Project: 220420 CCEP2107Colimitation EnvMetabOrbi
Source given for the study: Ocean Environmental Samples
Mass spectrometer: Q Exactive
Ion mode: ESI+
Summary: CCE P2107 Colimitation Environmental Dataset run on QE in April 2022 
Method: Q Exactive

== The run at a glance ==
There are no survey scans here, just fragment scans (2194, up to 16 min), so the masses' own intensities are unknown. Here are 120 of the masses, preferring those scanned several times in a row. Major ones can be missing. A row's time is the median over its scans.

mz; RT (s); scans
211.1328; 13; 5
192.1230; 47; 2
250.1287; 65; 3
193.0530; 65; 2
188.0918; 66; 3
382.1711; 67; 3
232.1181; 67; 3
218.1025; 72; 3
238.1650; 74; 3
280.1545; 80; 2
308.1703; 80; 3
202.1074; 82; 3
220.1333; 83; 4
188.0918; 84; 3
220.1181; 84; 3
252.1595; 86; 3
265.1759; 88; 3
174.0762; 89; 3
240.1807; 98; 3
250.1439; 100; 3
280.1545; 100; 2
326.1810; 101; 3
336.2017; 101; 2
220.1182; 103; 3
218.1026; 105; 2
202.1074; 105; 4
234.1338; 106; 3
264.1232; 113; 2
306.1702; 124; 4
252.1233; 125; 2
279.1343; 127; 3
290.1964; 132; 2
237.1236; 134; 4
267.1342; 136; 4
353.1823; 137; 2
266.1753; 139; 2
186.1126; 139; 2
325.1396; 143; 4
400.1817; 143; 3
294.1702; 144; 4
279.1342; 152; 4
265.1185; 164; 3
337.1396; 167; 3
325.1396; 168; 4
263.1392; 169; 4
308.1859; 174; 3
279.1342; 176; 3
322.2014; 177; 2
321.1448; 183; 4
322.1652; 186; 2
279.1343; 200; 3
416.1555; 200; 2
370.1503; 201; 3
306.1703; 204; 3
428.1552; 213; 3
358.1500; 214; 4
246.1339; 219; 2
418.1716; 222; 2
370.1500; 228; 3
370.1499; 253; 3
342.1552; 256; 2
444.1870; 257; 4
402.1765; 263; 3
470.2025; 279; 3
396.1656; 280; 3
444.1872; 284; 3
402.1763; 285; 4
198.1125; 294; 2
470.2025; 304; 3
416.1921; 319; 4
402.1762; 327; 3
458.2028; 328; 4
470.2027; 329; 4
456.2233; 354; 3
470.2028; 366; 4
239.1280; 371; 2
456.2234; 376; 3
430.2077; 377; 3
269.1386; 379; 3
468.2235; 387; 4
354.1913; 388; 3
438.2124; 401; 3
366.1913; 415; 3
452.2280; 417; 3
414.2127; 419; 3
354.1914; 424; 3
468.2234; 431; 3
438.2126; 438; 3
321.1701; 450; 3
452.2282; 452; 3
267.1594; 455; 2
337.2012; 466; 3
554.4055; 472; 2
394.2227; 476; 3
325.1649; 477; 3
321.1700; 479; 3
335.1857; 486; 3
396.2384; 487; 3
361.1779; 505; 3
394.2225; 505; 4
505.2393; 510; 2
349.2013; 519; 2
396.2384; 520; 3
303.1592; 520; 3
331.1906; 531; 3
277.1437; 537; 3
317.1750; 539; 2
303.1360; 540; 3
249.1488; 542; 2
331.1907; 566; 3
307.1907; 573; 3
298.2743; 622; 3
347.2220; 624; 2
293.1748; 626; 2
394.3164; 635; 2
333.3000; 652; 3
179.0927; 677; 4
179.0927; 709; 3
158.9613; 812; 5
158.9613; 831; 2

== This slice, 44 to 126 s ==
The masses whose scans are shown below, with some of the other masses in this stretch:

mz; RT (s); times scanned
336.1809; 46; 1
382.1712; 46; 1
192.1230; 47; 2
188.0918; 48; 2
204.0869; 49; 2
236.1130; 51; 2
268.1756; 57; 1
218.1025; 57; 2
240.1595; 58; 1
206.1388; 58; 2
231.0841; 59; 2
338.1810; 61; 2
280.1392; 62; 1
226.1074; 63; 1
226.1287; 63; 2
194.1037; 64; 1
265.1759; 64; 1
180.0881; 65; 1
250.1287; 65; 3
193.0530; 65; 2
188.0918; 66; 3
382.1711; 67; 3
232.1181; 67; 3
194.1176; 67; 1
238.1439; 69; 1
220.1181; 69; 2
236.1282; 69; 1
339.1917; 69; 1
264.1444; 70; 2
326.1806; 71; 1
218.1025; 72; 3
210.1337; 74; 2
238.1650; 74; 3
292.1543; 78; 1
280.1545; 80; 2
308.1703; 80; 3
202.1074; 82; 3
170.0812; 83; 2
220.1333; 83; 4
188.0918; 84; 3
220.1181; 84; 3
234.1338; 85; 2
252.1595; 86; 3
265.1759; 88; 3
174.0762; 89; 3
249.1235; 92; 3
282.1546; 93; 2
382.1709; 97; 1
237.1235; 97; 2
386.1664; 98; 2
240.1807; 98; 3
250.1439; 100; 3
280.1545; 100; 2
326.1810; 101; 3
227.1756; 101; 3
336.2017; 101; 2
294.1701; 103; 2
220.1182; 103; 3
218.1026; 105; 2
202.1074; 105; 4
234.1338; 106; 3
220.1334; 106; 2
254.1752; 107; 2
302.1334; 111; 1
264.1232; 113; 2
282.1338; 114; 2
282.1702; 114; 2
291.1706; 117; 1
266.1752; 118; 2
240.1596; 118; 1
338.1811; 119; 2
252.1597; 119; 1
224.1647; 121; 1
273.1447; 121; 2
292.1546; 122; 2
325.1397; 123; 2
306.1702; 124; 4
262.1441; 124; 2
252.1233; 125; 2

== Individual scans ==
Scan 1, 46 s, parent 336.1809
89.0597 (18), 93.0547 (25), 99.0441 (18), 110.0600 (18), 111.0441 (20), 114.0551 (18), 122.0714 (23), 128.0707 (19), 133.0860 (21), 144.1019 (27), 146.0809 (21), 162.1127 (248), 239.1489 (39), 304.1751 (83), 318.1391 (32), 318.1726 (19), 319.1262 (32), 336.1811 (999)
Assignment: C18H26NO5+; most likely C18H25NO5 as [M+H]+. No structure assigned.
Assigned peaks:
- 336.1811: C18H26NO5+ precursor
- 162.1127: C7H16NO3+
- 146.0809: C6H12NO3+
- 144.1019: C7H14NO2+
- 128.0707: C6H10NO2+
- 114.0551: C5H8NO2+
- 111.0441: C6H7O2+
- 110.0600: C6H8NO+
- 99.0441: C5H7O2+
- 93.0547: C3H9O3+

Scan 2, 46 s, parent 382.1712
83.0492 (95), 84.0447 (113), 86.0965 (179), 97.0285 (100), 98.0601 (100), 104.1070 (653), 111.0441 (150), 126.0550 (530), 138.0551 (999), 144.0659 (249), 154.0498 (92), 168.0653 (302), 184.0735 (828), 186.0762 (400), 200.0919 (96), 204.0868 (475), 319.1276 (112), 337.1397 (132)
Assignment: Low-mass fragments fit 168.0653 C8H10NO3+, 154.0498 C7H8NO3+, 144.0659 C6H10NO3+, 138.0551 C7H8NO2+, 126.0550 C6H8NO2+, 111.0441 C6H7O2+, 104.1070 C5H14NO+, 98.0601 C5H8NO+, 97.0285 C5H5O2+, 86.0965 C5H12N+, 84.0447 C4H6NO+, 83.0492 C5H7O+. Possible markers: 104.1070 (choline).

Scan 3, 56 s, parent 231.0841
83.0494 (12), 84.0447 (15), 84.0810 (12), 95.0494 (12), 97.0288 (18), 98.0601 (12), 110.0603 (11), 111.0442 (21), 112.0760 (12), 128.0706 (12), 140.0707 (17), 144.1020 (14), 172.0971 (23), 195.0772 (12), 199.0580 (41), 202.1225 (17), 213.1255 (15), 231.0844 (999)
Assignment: Neutral losses: CH4O to 199.0580. Low-mass fragments fit 140.0707 C7H10NO2+, 128.0706 C6H10NO2+, 112.0760 C6H10NO+, 110.0603 C6H8NO+, 98.0601 C5H8NO+, 95.0494 C6H7O+, 84.0810 C5H10N+, 84.0447 C4H6NO+. Possible markers: 84.0810 (lysine or pipecolate immonium), 84.0447 (glutamate or glutamine fragment).

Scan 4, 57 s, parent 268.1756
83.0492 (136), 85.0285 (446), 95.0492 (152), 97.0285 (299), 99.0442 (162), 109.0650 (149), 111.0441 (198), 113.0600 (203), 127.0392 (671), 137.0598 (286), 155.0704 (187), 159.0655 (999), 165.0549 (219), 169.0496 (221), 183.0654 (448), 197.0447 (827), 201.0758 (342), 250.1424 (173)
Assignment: No confident match or formula.

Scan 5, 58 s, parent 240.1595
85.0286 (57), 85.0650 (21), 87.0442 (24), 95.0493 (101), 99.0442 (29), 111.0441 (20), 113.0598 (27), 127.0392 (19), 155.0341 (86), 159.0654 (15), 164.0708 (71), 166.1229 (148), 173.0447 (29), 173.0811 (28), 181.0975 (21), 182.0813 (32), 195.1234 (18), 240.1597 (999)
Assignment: C13H22NO3+; most likely C13H21NO3 as [M+H]+. No structure assigned. A better scan would help confirm this.
Assigned peaks:
- 240.1597: C13H22NO3+ precursor
- 182.0813: C9H12NO3+ (loss of C4H10)
- 166.1229: C10H16NO+ (loss of C3H6O2)
- 127.0392: C6H7O3+
- 113.0598: C6H9O2+
- 111.0441: C6H7O2+
- 99.0442: C5H7O2+
- 95.0493: C6H7O+
- 87.0442: C4H7O2+
- 85.0650: C5H9O+
- 85.0286: C4H5O2+

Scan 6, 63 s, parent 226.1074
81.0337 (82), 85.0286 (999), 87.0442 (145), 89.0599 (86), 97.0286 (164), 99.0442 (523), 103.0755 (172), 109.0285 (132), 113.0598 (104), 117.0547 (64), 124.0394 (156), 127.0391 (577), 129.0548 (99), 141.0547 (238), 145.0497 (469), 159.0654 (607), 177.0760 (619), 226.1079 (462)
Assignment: Low-mass fragments fit 159.0654 C7H11O4+, 145.0497 C6H9O4+, 141.0547 C7H9O3+, 129.0548 C6H9O3+, 127.0391 C6H7O3+, 124.0394 C6H6NO2+, 117.0547 C5H9O3+, 113.0598 C6H9O2+, 109.0285 C6H5O2+, 103.0755 C5H11O2+, 99.0442 C5H7O2+, 97.0286 C5H5O2+, 89.0599 C4H9O2+, 87.0442 C4H7O2+, 85.0286 C4H5O2+, 81.0337 C5H5O+.

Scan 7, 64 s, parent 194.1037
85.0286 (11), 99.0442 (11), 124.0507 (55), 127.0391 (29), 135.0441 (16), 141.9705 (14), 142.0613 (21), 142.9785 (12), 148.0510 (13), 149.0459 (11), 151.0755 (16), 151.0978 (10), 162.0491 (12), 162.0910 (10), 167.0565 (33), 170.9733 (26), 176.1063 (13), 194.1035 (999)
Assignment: Neutral losses: HNCO to 151.0978, C2H7N to 149.0459. Low-mass fragments fit 151.0978 C7H11N4+, 151.0755 C9H11O2+, 149.0459 C6H5N4O+, 124.0507 C5H6N3O+.

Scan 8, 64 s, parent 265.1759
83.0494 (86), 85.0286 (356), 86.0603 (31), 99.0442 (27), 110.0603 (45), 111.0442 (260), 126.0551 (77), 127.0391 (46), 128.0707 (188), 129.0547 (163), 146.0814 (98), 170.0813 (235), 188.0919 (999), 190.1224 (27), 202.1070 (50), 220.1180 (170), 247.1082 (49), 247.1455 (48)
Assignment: Ion formula probably C11H25N2O5+. A better scan would help confirm this.
Assigned peaks:
- 220.1180: C9H18NO5+ (loss of C2H7N)
- 202.1070: C9H16NO4+
- 188.0919: C8H14NO4+
- 170.0813: C8H12NO3+
- 146.0814: C6H12NO3+
- 129.0547: C6H9O3+
- 128.0707: C6H10NO2+
- 127.0391: C6H7O3+
- 126.0551: C6H8NO2+
- 111.0442: C6H7O2+
- 110.0603: C6H8NO+
- 85.0286: C4H5O2+
- 83.0494: C5H7O+

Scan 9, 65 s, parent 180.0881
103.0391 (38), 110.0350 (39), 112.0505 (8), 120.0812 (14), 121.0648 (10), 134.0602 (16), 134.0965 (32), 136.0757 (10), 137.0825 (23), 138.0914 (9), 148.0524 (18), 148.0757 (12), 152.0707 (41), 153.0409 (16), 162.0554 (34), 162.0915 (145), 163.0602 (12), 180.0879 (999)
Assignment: C7H10N5O+; most likely C7H9N5O as [M+H]+. No structure assigned.

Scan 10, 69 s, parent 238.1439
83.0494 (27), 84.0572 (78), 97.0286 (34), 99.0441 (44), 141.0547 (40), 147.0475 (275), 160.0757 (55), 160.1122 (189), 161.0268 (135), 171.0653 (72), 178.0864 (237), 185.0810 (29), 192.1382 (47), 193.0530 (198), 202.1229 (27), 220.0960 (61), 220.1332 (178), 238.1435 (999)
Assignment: C13H20NO3+; most likely C13H19NO3 as [M+H]+. No structure assigned.
Assigned peaks:
- 238.1435: C13H20NO3+ precursor
- 220.1332: C13H18NO2+ (loss of H2O)
- 202.1229: C13H16NO+ (loss of 2 H2O)
- 192.1382: C12H18NO+ (loss of CH2O2)
- 178.0864: C10H12NO2+ (loss of C3H8O)
- 160.1122: C11H14N+ (loss of C2H6O3)
- 160.0757: C10H10NO+
- 141.0547: C7H9O3+ (loss of C6H11N)
- 99.0441: C5H7O2+
- 97.0286: C5H5O2+
- 83.0494: C5H7O+

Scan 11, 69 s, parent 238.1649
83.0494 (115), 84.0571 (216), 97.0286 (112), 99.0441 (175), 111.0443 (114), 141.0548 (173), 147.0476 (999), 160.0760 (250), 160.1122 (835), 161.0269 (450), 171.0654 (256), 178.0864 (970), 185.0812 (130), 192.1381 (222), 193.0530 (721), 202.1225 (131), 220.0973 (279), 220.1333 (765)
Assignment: Ion formula probably C10H24NO5+. Another ion of the same compound would help confirm this.

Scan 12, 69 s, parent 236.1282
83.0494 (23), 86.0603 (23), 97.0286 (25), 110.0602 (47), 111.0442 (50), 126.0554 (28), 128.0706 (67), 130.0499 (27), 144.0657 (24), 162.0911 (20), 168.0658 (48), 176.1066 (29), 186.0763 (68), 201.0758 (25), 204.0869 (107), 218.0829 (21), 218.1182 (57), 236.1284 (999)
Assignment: The ion is C13H18NO3+.
Assigned peaks:
- 236.1284: C13H18NO3+ precursor
- 218.1182: C13H16NO2+ (loss of H2O)
- 176.1066: C11H14NO+ (loss of C2H4O2)
- 168.0658: C8H10NO3+ (loss of C5H8)
- 162.0911: C10H12NO+ (loss of C3H6O2)
- 144.0657: C6H10NO3+ (loss of C7H8)
- 130.0499: C5H8NO3+
- 128.0706: C6H10NO2+
- 126.0554: C6H8NO2+
- 111.0442: C6H7O2+
- 110.0602: C6H8NO+
- 97.0286: C5H5O2+
- 86.0603: C4H8NO+
- 83.0494: C5H7O+

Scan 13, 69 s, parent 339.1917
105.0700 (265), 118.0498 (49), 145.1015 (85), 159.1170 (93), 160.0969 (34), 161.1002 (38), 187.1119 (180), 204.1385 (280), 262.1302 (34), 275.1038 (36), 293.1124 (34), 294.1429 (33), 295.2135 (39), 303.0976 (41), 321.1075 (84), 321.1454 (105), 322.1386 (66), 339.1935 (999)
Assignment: Ion formula probably C17H27N2O5+. Another ion of the same compound would help confirm this.
Assigned peaks:
- 339.1935: C17H27N2O5+ precursor
- 204.1385: C13H18NO+
- 187.1119: C13H15O+
- 160.0969: C7H14NO3+
- 159.1170: C12H15+
- 145.1015: C11H13+
- 118.0498: C4H8NO3+
- 105.0700: C8H9+

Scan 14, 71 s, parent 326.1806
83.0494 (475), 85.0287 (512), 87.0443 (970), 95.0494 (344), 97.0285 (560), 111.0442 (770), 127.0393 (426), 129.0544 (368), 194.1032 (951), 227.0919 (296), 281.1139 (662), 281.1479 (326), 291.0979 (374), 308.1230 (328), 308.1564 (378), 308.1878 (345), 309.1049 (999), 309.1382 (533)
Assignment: Low-mass fragments fit 127.0393 C6H7O3+, 111.0442 C6H7O2+, 97.0285 C5H5O2+, 95.0494 C6H7O+, 87.0443 C4H7O2+, 85.0287 C4H5O2+, 83.0494 C5H7O+.

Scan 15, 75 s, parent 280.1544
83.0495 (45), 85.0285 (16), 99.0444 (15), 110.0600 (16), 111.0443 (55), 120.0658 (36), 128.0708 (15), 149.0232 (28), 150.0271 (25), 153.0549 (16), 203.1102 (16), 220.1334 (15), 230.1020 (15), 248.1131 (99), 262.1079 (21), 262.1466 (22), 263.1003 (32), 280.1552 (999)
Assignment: Ion formula probably C15H22NO4+.
Assigned peaks:
- 280.1552: C15H22NO4+ precursor
- 220.1334: C13H18NO2+ (loss of C2H4O2)
- 153.0549: C8H9O3+
- 149.0232: C8H5O3+
- 128.0708: C6H10NO2+
- 120.0658: C4H10NO3+
- 111.0443: C6H7O2+
- 110.0600: C6H8NO+
- 99.0444: C5H7O2+
- 85.0285: C4H5O2+
- 83.0495: C5H7O+

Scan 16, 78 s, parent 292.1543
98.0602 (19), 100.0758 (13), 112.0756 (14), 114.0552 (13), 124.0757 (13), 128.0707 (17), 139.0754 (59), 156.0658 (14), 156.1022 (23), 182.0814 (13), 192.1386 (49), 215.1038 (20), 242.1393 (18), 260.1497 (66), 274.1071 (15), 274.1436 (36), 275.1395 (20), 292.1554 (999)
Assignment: C16H22NO4+; most likely C16H21NO4 as [M+H]+. No structure assigned.
Assigned peaks:
- 292.1554: C16H22NO4+ precursor
- 274.1436: C16H20NO3+ (loss of H2O)
- 242.1393: C12H20NO4+ (loss of C4H2)
- 192.1386: C12H18NO+
- 182.0814: C9H12NO3+
- 156.1022: C8H14NO2+
- 156.0658: C7H10NO3+
- 139.0754: C8H11O2+
- 128.0707: C6H10NO2+
- 124.0757: C7H10NO+
- 114.0552: C5H8NO2+
- 112.0756: C6H10NO+
- 100.0758: C5H10NO+
- 98.0602: C5H8NO+

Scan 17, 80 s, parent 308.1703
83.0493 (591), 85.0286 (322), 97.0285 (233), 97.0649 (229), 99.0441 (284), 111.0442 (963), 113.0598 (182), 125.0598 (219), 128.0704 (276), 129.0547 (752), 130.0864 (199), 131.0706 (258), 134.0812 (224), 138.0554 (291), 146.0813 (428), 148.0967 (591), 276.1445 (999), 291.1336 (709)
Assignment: Neutral losses: CH4O to 276.1445. Ranked ion formulas (unconfirmed): C13H26NO7+ 0.82. Assuming C13H26NO7+: assigned product ions: 276.1445 C12H22NO6+, 131.0706 C6H11O3+, 129.0547 C6H9O3+, 125.0598 C7H9O2+, 113.0598 C6H9O2+, 111.0442 C6H7O2+, 99.0441 C5H7O2+, 97.0649 C6H9O+, 97.0285 C5H5O2+, 85.0286 C4H5O2+, 83.0493 C5H7O+.

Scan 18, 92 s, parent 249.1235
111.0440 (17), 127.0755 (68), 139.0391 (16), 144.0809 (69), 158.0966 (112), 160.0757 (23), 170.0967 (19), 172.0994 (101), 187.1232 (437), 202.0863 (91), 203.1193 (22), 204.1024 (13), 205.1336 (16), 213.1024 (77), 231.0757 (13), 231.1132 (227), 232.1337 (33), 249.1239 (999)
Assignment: C13H17N2O3+; most likely C13H16N2O3 as [M+H]+. No structure assigned.
Assigned peaks:
- 249.1239: C13H17N2O3+ precursor
- 231.1132: C13H15N2O2+ (loss of H2O)
- 213.1024: C13H13N2O+ (loss of 2 H2O)
- 202.0863: C12H12NO2+ (loss of CH5NO)
- 187.1232: C12H15N2+ (loss of CH2O3)
- 172.0994: C11H12N2+•
- 170.0967: C12H12N+ (loss of CH5NO3)
- 160.0757: C10H10NO+ (loss of C3H7NO2)
- 158.0966: C11H12N+ (loss of C2H5NO3)
- 144.0809: C10H10N+
- 127.0755: C7H11O2+

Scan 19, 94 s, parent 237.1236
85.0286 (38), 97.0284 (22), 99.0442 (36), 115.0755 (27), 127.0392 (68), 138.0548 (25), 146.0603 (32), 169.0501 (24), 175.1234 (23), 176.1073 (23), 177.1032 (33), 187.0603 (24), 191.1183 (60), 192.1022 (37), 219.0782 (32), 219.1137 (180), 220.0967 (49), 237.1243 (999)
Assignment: The ion is C12H17N2O3+.
Assigned peaks:
- 237.1243: C12H17N2O3+ precursor
- 220.0967: C12H14NO3+ (loss of NH3)
- 219.1137: C12H15N2O2+ (loss of H2O)
- 192.1022: C11H14NO2+ (loss of CH3NO)
- 191.1183: C11H15N2O+ (loss of CH2O2)
- 177.1032: C10H13N2O+ (loss of C2H4O2)
- 176.1073: C11H14NO+ (loss of CH3NO2)
- 175.1234: C11H15N2+ (loss of CH2O3)
- 146.0603: C9H8NO+ (loss of C3H9NO2)
- 138.0548: C7H8NO2+ (loss of C5H9NO)
- 127.0392: C6H7O3+
- 115.0755: C6H11O2+
- 99.0442: C5H7O2+
- 97.0284: C5H5O2+
- 85.0286: C4H5O2+

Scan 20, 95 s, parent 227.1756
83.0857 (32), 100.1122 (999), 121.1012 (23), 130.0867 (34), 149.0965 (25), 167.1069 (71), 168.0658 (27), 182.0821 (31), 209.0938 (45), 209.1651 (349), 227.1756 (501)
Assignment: The ion is C12H23N2O2+.
Assigned peaks:
- 227.1756: C12H23N2O2+ precursor
- 209.1651: C12H21N2O+ (loss of H2O)
- 167.1069: C10H15O2+ (loss of C2H8N2)
- 100.1122: C6H14N+

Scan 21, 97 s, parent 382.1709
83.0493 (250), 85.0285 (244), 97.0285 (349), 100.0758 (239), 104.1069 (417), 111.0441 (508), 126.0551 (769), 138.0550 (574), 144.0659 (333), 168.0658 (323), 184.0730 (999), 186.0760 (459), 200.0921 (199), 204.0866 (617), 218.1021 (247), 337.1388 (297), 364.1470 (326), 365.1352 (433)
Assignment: Low-mass fragments fit 168.0658 C8H10NO3+, 144.0659 C6H10NO3+, 138.0550 C7H8NO2+, 126.0551 C6H8NO2+, 111.0441 C6H7O2+, 104.1069 C5H14NO+, 100.0758 C5H10NO+, 97.0285 C5H5O2+, 85.0285 C4H5O2+, 83.0493 C5H7O+. Possible markers: 104.1069 (choline).

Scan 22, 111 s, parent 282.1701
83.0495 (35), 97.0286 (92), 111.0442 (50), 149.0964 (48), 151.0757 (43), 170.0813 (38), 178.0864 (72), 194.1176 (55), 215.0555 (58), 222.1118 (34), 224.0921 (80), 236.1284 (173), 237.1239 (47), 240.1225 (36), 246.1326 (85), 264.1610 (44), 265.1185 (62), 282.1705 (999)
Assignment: C15H24NO4+; most likely C15H23NO4 as [M+H]+. No structure assigned.
Assigned peaks:
- 282.1705: C15H24NO4+ precursor
- 240.1225: C12H18NO4+ (loss of C3H6)
- 236.1284: C13H18NO3+ (loss of C2H6O)
- 224.0921: C11H14NO4+ (loss of C4H10)
- 222.1118: C12H16NO3+ (loss of C3H8O)
- 194.1176: C11H16NO2+ (loss of C4H8O2)
- 178.0864: C10H12NO2+
- 170.0813: C8H12NO3+
- 151.0757: C9H11O2+
- 149.0964: C10H13O+
- 111.0442: C6H7O2+
- 97.0286: C5H5O2+
- 83.0495: C5H7O+

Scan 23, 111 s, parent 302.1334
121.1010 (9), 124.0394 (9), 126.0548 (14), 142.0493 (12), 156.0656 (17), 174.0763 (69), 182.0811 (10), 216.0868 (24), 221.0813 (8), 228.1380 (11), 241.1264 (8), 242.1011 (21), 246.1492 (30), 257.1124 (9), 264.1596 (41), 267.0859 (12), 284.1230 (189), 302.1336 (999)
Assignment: Neutral losses: H2O to 284.1230. Low-mass fragments fit 174.0763 C7H12NO4+, 156.0656 C7H10NO3+, 126.0548 C6H8NO2+, 121.1010 C9H13+.

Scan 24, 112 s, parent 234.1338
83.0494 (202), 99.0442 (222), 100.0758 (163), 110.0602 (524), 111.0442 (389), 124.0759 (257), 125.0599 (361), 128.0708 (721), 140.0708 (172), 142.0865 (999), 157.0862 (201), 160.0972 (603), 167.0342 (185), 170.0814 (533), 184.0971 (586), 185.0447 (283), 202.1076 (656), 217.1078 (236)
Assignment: Tentatively N-(4-hydroxy-2,5-dimethoxy-6-methyloxan-3-yl)acetamide, COC1OC(C)C(OC)C(O)C1NC(C)=O or a related isomer (C10H19NO5, [M+H]+). Likely class: Organooxygen compounds.
Assigned peaks:
- 217.1078: C10H17O5+ (loss of NH3)
- 202.1076: C9H16NO4+ (loss of CH4O)
- 184.0971: C9H14NO3+
- 170.0814: C8H12NO3+
- 160.0972: C7H14NO3+ (loss of C3H6O2)
- 157.0862: C8H13O3+ (loss of C2H7NO2)
- 142.0865: C7H12NO2+ (loss of C3H8O3)
- 140.0708: C7H10NO2+
- 128.0708: C6H10NO2+
- 125.0599: C7H9O2+
- 124.0759: C7H10NO+
- 111.0442: C6H7O2+
- 110.0602: C6H8NO+
- 100.0758: C5H10NO+
- 99.0442: C5H7O2+
- 83.0494: C5H7O+

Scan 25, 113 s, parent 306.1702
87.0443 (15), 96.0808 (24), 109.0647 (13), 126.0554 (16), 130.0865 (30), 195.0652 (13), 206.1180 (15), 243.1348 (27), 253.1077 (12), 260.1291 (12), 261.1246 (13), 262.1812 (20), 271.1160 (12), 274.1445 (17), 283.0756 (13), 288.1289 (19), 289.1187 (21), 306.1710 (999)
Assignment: Ion formula probably C17H24NO4+.
Assigned peaks:
- 306.1710: C17H24NO4+ precursor
- 274.1445: C16H20NO3+ (loss of CH4O)
- 262.1812: C16H24NO2+ (loss of CO2)
- 260.1291: C15H18NO3+ (loss of C2H6O)
- 206.1180: C12H16NO2+
- 195.0652: C10H11O4+
- 130.0865: C6H12NO2+
- 126.0554: C6H8NO2+
- 109.0647: C7H9O+
- 96.0808: C6H10N+
- 87.0443: C4H7O2+

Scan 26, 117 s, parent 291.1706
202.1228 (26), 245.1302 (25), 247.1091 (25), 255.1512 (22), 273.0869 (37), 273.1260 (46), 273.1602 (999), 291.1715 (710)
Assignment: Tentatively Procaterol, CCC(NC(C)C)C(O)c1ccc(O)c2nc(O)ccc12 or a related isomer (C16H22N2O3, [M+H]+).
Assigned peaks:
- 291.1715: C16H23N2O3+ precursor
- 273.1602: C16H21N2O2+ (loss of H2O)
Possible structures for C16H22N2O3 [M+H]+ (probability):
- Procaterol, CCC(NC(C)C)C(O)c1ccc(O)c2nc(O)ccc12 0.39
- CC1CC23NC4CCN2C(=O)CCC32C(CC(=O)C42)C1O (in silico) 0.03
- none of these 0.58

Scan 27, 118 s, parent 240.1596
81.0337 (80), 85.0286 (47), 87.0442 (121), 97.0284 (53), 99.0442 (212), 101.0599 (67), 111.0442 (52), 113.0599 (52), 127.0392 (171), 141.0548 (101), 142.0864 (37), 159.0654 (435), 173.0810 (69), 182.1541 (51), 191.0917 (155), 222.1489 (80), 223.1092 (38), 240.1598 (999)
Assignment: The ion is C13H22NO3+.
Assigned peaks:
- 240.1598: C13H22NO3+ precursor
- 222.1489: C13H20NO2+ (loss of H2O)
- 182.1541: C11H20NO+ (loss of C2H2O2)
- 142.0864: C7H12NO2+ (loss of C6H10O)
- 141.0548: C7H9O3+ (loss of C6H13N)
- 127.0392: C6H7O3+
- 113.0599: C6H9O2+
- 111.0442: C6H7O2+
- 101.0599: C5H9O2+
- 99.0442: C5H7O2+
- 97.0284: C5H5O2+
- 87.0442: C4H7O2+
- 85.0286: C4H5O2+
- 81.0337: C5H5O+

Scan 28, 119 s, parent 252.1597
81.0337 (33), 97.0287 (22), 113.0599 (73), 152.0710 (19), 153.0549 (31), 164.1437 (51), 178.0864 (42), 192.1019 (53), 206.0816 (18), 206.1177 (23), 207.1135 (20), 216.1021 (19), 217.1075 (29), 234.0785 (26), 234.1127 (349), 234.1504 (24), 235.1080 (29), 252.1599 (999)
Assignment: Ion formula probably C14H22NO3+.

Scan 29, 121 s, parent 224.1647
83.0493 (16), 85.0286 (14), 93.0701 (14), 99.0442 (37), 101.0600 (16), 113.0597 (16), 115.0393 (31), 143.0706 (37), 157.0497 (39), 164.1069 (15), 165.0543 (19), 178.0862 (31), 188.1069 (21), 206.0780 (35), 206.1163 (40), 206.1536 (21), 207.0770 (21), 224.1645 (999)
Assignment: Ion formula probably C13H22NO2+. The call may need more than this one scan.

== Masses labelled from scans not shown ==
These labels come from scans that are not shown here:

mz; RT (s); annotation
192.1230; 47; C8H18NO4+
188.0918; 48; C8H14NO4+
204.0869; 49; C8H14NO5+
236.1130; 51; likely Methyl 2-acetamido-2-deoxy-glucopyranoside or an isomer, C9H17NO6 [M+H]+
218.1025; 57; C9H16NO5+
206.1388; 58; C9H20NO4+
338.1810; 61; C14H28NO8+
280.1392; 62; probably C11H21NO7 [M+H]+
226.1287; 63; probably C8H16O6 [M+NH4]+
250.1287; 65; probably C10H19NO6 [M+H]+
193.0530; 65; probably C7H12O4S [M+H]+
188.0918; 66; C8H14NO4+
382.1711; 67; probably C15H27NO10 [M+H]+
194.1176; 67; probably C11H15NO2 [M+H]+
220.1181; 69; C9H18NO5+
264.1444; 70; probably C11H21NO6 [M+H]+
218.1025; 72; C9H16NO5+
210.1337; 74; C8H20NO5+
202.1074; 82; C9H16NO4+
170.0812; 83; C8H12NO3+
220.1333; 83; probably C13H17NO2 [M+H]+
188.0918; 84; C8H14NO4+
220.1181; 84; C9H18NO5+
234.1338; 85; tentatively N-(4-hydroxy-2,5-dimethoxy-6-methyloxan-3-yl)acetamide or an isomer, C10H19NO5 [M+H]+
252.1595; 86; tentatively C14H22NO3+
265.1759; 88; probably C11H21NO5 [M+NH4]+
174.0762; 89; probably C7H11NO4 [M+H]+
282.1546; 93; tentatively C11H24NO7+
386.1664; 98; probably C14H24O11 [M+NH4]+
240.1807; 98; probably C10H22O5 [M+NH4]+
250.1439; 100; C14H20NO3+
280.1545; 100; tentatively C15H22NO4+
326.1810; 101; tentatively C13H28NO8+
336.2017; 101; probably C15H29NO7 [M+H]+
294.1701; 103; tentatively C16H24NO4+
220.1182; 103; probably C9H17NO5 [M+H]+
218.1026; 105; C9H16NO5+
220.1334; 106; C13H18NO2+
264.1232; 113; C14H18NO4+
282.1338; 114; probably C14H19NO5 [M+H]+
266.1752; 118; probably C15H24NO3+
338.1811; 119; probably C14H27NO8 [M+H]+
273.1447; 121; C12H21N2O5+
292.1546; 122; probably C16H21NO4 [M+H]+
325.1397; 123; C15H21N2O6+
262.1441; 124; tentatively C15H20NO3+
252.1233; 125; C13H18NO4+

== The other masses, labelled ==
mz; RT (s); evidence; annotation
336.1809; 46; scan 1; probably C18H25NO5 [M+H]+
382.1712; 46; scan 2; unlabelled
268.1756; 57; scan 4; unlabelled
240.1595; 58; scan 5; probably C13H21NO3 [M+H]+
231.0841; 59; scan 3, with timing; probably [M+Na]+ of the molecule that gives 226.1287 (C8H16O6)
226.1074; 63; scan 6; unlabelled
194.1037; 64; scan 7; unlabelled
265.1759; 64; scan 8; tentatively C11H25N2O5+
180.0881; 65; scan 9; probably C7H9N5O [M+H]+
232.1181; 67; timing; probably [M+H-H2O]+ of the molecule that gives 250.1287 (C10H19NO6)
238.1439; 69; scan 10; probably C13H19NO3 [M+H]+
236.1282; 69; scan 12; C13H18NO3+
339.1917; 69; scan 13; tentatively C17H27N2O5+
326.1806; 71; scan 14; unlabelled
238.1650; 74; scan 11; tentatively C10H24NO5+
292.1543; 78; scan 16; probably C16H21NO4 [M+H]+
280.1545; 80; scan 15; tentatively C15H22NO4+
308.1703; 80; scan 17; unlabelled
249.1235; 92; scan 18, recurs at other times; probably C13H16N2O3 [M+H]+ (perhaps background, or a peak's tail)
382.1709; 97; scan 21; unlabelled
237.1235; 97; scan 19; C12H17N2O3+
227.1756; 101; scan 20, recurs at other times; C12H23N2O2+ (perhaps background, or a peak's tail)
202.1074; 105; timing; probably [M+H-H2O]+ of the molecule that gives 220.1182 (C9H17NO5)
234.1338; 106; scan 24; tentatively N-(4-hydroxy-2,5-dimethoxy-6-methyloxan-3-yl)acetamide or an isomer, C10H19NO5 [M+H]+
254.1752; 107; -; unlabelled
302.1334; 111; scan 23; unlabelled
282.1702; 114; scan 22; probably C15H23NO4 [M+H]+
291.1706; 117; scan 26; tentatively Procaterol or an isomer, C16H22N2O3 [M+H]+
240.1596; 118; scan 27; C13H22NO3+
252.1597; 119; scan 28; tentatively C14H22NO3+
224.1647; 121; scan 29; tentatively C13H22NO2+
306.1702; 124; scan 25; tentatively C17H24NO4+

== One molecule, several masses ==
- At 63 s, 2 masses probably come from one molecule, C8H16O6: 226.1287 [M+NH4]+ and 231.0841 [M+Na]+.
- At 65 s, 2 masses probably come from one molecule, C10H19NO6: 250.1287 [M+H]+ and 232.1181 [M+H-H2O]+.
- At 103 s, 2 masses probably come from one molecule, C9H17NO5: 220.1182 [M+H]+ and 202.1074 [M+H-H2O]+.